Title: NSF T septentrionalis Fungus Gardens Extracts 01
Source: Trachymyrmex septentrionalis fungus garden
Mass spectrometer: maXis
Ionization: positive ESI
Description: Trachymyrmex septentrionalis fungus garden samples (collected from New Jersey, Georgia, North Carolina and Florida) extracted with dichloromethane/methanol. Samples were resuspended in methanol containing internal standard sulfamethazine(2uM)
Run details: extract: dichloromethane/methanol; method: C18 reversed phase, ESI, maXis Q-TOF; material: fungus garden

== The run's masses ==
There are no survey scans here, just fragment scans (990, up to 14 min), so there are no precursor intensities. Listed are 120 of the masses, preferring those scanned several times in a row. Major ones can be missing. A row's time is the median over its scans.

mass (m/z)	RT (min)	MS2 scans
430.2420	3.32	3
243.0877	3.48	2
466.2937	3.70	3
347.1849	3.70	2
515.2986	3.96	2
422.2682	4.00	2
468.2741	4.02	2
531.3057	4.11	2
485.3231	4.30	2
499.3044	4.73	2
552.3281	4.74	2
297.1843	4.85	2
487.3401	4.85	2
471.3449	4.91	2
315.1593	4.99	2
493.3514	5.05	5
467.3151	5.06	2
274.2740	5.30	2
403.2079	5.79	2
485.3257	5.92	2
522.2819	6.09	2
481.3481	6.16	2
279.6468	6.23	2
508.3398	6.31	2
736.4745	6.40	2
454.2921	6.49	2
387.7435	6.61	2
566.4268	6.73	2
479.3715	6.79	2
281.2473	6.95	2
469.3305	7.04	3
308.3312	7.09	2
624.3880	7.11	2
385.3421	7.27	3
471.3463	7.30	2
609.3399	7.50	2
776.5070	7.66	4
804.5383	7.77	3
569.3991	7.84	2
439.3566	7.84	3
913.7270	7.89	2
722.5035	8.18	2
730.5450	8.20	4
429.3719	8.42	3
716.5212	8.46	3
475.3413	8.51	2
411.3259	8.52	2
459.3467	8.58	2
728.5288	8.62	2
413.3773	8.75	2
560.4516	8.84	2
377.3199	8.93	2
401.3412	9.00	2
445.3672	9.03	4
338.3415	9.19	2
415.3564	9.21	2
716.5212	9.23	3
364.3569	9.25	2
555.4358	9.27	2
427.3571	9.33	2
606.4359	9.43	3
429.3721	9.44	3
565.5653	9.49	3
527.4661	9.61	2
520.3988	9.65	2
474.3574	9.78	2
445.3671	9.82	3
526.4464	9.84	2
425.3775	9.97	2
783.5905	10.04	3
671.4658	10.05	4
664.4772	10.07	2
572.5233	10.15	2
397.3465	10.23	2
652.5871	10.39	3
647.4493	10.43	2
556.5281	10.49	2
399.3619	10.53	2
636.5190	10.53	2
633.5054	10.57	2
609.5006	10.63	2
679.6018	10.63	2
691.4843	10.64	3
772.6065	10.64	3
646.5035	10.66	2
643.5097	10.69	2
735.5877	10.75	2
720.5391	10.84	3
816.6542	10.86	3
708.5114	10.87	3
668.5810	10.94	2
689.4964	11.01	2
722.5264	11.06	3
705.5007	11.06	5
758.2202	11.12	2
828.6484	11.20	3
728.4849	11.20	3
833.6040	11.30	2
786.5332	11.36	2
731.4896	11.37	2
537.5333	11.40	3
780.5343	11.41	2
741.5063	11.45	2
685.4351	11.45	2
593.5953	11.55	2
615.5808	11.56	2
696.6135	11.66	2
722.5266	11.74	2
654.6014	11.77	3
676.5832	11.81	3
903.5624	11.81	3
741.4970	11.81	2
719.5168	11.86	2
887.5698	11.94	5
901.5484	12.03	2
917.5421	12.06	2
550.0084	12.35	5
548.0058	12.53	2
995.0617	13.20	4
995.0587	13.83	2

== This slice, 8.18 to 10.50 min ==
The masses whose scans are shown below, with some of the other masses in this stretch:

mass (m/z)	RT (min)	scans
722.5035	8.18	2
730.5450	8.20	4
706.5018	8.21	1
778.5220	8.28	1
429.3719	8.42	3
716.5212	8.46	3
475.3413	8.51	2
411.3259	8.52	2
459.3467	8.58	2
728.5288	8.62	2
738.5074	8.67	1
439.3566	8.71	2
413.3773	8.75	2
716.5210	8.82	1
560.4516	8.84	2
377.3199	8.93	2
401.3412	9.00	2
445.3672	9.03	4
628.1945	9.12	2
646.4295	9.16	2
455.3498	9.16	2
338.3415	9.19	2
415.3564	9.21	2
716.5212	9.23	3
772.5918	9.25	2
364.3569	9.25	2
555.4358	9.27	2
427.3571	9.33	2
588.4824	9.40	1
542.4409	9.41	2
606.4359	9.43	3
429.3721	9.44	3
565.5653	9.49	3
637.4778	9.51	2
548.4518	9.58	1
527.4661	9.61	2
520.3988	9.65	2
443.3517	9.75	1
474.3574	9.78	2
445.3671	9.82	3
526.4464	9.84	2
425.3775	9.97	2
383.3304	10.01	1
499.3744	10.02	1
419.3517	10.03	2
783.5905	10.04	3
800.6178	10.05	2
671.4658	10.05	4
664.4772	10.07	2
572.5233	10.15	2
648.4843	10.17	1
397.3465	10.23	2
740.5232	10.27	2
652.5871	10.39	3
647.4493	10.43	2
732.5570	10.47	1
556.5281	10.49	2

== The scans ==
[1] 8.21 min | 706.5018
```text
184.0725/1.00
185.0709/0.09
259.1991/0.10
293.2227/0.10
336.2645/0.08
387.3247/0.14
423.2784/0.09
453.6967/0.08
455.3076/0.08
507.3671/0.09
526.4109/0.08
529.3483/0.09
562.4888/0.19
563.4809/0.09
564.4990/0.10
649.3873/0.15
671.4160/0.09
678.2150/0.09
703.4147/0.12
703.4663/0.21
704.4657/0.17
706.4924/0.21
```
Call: Assigned ions: 387.3247 C26H43O2+, 184.0725 C5H15NO4P+. Tentatively the lipid PS O-31:1 (C37H72NO9P, [M+H]+). Confidence 0.57.

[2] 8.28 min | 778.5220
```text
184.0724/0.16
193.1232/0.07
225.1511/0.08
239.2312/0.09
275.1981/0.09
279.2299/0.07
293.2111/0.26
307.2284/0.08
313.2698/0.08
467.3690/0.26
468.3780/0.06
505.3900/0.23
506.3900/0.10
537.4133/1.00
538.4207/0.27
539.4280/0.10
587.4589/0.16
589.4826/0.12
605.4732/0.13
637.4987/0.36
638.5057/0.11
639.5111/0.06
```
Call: Fragment formulas: 538.4207 C28H61NO6P+, 537.4133 C32H57O6+, 505.3900 C31H53O5+, 293.2111 C18H29O3+. Best ion formula, uncertain: C40H77NO11P+. Confidence 0.63.

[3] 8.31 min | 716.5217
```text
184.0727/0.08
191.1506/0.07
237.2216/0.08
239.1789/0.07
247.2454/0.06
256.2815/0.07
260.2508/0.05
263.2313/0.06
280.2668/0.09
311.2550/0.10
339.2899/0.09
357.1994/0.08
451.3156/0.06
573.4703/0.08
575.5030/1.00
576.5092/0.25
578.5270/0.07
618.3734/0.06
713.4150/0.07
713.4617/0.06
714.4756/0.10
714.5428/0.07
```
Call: Assigned ions: 575.5030 C37H67O4+, 339.2899 C21H39O3+, 184.0727 C5H15NO4P+. Ion formula C39H75NO8P+; adduct and structure open. Confidence 1.00. Likely class: Glycerophospholipids.

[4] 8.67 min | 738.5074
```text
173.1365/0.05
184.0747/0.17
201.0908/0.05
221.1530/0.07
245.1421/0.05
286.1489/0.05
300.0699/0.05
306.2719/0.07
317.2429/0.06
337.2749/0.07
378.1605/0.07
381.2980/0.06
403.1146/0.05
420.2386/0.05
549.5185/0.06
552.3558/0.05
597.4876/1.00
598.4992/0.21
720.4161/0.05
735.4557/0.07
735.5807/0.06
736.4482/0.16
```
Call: Assigned product ions: 337.2749 C21H37O3+, 221.1530 C14H21O2+, 184.0747 C12H10NO+. Ion formula C41H73NO8P+; adduct and structure open. Confidence 0.98. Likely class: Glycerophospholipids.

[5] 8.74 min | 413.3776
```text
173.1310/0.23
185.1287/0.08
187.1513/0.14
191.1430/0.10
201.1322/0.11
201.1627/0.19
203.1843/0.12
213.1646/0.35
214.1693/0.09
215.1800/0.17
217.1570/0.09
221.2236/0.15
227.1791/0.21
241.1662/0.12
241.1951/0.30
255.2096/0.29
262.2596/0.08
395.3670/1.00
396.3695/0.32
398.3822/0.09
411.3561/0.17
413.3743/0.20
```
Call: Ion formula C29H49O+; adduct and structure open. Confidence 0.99. Likely class: Steroids and steroid derivatives.

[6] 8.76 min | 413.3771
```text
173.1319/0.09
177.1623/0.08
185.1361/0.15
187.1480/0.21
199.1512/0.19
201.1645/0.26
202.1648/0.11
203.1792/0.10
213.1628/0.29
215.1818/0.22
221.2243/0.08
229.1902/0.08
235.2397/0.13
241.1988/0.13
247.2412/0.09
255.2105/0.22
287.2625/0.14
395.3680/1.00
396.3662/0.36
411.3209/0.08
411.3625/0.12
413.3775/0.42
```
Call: Assigned ions: 395.3680 C29H47+, 255.2105 C19H27+, 213.1628 C16H21+, 203.1792 C15H23+, 201.1645 C15H21+, 187.1480 C14H19+. Ion formula C29H49O+; adduct and structure open. Confidence 1.00. Likely class: Steroids and steroid derivatives.

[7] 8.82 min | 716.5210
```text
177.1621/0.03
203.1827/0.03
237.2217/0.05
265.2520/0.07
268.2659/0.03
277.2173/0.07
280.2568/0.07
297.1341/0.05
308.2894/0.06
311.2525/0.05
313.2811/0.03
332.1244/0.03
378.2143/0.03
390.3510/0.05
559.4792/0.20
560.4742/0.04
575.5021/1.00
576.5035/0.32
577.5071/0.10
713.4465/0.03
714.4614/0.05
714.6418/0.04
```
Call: Fragment formulas: 575.5021 C37H67O4+, 265.2520 C18H33O+, 237.2217 C16H29O+. [M+H]+ of PE 34:2, C39H74NO8P (rule-based lipid annotation).

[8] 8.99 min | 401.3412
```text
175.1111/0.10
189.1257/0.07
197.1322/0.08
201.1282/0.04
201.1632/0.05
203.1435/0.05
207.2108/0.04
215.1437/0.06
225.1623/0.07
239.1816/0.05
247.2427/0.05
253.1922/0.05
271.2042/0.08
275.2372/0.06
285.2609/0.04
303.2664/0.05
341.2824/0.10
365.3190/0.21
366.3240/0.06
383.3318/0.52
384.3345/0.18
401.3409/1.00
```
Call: Fragment formulas: 383.3318 C27H43O+, 365.3190 C27H41+. Ion formula C27H45O2+; adduct and structure open. Confidence 1.00. Likely class: Steroids and steroid derivatives.
Ranked candidates for C27H44O2 [M+H]+: 0.37 alfacalcidol, C=C1C(=CC=C2CCCC3(C)C2CCC3C(C)CCCC(C)C)CC(O)CC1O; 0.21 Calcidiol, C=C1CCC(O)CC1=CC=C1CCCC2(C)C1CCC2C(C)CCCC(C)(C)O; 0.06 7-Dehydrocholesterol 5,6-oxide, CC(C)CCCC(C)C1CCC2C3=CC4OC45CC(O)CCC5(C)C3CCC21C; 0.36 other

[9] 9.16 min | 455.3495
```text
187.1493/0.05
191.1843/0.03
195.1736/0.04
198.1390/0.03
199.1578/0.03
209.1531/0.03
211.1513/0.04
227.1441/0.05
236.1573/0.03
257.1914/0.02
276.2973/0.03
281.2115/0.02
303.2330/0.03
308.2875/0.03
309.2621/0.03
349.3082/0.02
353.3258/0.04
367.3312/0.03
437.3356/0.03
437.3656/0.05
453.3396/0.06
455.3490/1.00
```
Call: Best ion formula, uncertain: C30H47O3+. This scan alone may not settle the call.

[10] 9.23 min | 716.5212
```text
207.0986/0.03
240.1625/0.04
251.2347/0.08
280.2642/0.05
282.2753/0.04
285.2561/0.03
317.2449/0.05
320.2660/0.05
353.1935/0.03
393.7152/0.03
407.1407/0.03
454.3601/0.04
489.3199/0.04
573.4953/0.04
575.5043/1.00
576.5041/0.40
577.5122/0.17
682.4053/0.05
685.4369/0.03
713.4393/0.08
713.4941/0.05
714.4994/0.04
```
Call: Fragments: 575.5043 C37H67O4+, 280.2642 C18H34NO+. phosphatidylethanolamine; PE 34:2; C39H74NO8P; [M+H]+.

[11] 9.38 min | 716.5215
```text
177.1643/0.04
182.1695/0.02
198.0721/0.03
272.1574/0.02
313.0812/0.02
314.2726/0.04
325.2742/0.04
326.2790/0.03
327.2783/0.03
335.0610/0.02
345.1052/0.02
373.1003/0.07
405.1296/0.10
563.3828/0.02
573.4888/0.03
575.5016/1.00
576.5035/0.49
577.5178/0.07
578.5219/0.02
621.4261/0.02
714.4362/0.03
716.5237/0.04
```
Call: Assigned ions: 577.5178 C37H69O4+, 575.5016 C37H67O4+, 177.1643 C13H21+. PE 34:2, C39H74NO8P, [M+H]+; phosphatidylethanolamine by its class-specific fragments. Only the total of carbons and double bonds is known.

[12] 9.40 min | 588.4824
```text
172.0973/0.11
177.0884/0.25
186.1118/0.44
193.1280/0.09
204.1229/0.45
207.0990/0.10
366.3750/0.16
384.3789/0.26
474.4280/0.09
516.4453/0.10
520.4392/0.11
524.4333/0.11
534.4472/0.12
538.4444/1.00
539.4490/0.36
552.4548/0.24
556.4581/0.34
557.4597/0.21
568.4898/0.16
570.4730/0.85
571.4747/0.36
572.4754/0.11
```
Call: Assigned product ions: 570.4730 C33H64NO6+, 538.4444 C32H60NO5+, 204.1229 C9H18NO4+, 186.1118 C9H16NO3+. Likely formula C33H65NO7 ([M+H]+, ion C33H66NO7+). Confidence 0.94.

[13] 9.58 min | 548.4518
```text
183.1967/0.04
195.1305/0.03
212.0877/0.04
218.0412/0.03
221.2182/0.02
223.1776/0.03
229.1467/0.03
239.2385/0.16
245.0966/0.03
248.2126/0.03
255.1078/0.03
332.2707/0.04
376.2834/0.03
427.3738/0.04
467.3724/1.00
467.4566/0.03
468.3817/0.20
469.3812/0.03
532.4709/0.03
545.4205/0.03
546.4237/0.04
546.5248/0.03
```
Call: Candidate ion formulas, none certain: C30H62NO7+, score 0.47.

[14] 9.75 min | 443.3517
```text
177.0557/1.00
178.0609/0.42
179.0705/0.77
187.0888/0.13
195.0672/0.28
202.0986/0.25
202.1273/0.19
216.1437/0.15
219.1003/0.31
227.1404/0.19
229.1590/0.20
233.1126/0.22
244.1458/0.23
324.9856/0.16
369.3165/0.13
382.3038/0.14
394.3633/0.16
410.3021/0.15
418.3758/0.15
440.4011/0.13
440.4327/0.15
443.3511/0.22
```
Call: Fragment formulas: 369.3165 C26H41O+, 229.1590 C16H21O+, 179.0705 C10H11O3+. Best ion formula, uncertain: C29H47O3+.

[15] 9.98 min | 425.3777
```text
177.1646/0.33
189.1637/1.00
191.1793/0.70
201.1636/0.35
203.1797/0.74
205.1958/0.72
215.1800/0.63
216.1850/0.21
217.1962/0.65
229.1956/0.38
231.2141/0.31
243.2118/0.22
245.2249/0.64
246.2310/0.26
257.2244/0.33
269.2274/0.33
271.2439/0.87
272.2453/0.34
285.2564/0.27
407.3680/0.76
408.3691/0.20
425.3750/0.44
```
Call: Assigned product ions: 407.3680 C30H47+, 215.1800 C16H23+, 205.1958 C15H25+, 203.1797 C15H23+, 191.1793 C14H23+, 189.1637 C14H21+. Ion formula C30H49O+; adduct and structure open. Confidence 1.00.

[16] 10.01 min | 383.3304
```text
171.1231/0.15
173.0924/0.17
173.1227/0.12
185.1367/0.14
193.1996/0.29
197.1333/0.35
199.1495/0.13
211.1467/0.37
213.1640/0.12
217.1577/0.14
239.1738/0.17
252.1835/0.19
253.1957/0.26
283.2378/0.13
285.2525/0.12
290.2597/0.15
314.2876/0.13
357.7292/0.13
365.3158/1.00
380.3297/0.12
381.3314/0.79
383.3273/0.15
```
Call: Assigned ions: 253.1957 C19H25+, 217.1577 C15H21O+, 213.1640 C16H21+, 197.1333 C15H17+. Ion formula C27H43O+; adduct and structure open. May be an in-source fragment. Much of the strong signal is not assigned to this ion.

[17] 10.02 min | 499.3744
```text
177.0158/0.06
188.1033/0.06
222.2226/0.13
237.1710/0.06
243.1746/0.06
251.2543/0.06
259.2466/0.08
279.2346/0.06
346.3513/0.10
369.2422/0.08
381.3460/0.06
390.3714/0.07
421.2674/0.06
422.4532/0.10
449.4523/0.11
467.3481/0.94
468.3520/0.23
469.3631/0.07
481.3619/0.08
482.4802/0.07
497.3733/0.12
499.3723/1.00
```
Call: Mass differences fit CH4O to 467.3481. Candidate ion formulas, none certain: C27H51N2O6+, score 0.40.

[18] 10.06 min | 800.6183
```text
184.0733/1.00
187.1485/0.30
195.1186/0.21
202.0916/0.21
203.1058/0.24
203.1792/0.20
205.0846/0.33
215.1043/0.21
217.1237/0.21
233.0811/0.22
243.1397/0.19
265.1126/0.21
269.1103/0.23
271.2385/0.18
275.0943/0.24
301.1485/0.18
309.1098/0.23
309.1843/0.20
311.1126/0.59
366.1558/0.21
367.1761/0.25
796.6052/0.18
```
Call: Assigned product ions: 309.1098 C12H22O7P+, 233.0811 C13H13O4+, 215.1043 C7H20O5P+, 203.1058 C13H15O2+, 187.1485 C14H19+, 184.0733 C5H15NO4P+. Level 4: C45H87NO8P+.

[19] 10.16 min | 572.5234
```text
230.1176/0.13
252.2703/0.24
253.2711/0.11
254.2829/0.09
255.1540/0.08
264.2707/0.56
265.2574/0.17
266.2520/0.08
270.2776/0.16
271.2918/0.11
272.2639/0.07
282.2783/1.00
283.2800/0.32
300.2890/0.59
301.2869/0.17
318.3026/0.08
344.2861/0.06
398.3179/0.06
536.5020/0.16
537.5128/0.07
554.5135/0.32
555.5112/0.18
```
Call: Fragment formulas: 554.5135 C34H68NO4+, 536.5020 C34H66NO3+, 300.2890 C18H38NO2+, 282.2783 C18H36NO+. Likely formula C34H69NO5 ([M+H]+, ion C34H70NO5+). Confidence 0.96.

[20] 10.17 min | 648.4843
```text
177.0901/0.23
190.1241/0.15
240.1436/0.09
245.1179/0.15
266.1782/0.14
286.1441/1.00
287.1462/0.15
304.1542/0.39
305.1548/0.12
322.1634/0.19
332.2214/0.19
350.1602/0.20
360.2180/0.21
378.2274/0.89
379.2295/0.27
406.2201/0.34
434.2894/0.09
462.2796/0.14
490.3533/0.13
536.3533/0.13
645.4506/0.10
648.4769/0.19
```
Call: Candidate ion formulas, none certain: C38H66NO7+, score 0.44.

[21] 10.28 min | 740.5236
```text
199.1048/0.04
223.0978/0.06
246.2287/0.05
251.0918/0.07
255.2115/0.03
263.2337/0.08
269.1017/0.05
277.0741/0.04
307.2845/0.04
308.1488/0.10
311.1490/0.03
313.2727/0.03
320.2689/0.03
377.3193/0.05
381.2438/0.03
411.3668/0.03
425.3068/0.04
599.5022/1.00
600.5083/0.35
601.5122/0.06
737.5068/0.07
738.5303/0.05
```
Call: Assigned ions: 599.5022 C39H67O4+, 308.1488 C16H22NO5+, 251.0918 C13H15O5+. Level 3: PE 36:4 | C41H74NO8P | [M+H]+.

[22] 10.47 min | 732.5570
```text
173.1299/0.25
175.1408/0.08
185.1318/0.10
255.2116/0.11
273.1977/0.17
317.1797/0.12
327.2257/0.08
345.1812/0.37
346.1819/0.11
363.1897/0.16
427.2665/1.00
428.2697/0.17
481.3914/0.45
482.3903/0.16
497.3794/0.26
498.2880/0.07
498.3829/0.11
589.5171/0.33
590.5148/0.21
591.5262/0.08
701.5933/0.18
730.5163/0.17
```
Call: Best ion formula, uncertain: C40H79NO8P+. This scan alone may not settle the call.

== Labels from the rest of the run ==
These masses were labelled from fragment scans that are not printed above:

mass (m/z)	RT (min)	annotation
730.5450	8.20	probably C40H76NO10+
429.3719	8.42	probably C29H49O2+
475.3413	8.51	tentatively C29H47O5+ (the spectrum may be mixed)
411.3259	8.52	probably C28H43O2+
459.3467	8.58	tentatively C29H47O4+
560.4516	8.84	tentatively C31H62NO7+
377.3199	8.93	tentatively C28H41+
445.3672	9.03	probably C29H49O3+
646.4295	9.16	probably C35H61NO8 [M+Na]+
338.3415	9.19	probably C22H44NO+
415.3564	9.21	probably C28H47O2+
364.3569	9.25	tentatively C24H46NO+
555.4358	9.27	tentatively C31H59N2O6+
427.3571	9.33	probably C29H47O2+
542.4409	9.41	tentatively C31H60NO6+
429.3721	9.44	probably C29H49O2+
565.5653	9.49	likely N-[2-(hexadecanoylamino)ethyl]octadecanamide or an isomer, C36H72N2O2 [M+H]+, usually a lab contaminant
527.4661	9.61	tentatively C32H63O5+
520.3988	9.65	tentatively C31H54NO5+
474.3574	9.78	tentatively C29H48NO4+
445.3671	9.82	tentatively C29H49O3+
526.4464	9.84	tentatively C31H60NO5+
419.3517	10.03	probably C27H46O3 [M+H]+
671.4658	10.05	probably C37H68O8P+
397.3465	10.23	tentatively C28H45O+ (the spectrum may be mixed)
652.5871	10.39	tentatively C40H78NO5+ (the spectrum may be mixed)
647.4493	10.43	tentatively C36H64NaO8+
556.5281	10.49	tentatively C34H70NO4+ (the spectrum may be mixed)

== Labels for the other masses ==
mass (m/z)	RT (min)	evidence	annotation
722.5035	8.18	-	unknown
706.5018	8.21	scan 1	tentatively PS O-31:1, C37H72NO9P [M+H]+
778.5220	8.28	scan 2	tentatively C40H77NO11P+
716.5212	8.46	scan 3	C39H75NO8P+
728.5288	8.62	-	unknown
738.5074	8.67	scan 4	C41H73NO8P+
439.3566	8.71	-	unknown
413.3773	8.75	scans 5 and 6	C29H49O+
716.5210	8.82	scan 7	PE 34:2, C39H74NO8P [M+H]+
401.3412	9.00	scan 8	C27H45O2+
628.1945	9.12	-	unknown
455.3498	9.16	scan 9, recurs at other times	tentatively C30H47O3+ (perhaps background, or a peak's tail)
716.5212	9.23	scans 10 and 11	PE 34:2, C39H74NO8P [M+H]+
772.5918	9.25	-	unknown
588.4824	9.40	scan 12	probably C33H65NO7 [M+H]+
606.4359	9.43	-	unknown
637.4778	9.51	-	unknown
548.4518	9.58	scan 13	unknown
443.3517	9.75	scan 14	tentatively C29H47O3+
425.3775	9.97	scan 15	C30H49O+
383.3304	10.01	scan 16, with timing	probably [M+H-2H2O]+ of the molecule that gives 419.3517 (C27H46O3)
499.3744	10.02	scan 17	unknown
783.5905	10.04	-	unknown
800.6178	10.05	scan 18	C45H87NO8P+
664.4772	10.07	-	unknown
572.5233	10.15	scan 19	probably C34H69NO5 [M+H]+
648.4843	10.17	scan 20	unknown
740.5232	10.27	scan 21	PE 36:4, C41H74NO8P [M+H]+
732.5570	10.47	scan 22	tentatively C40H79NO8P+

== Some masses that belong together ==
- At 10.03 min, 2 masses probably come from one molecule, C27H46O3: 419.3517 [M+H]+ and 383.3304 [M+H-2H2O]+.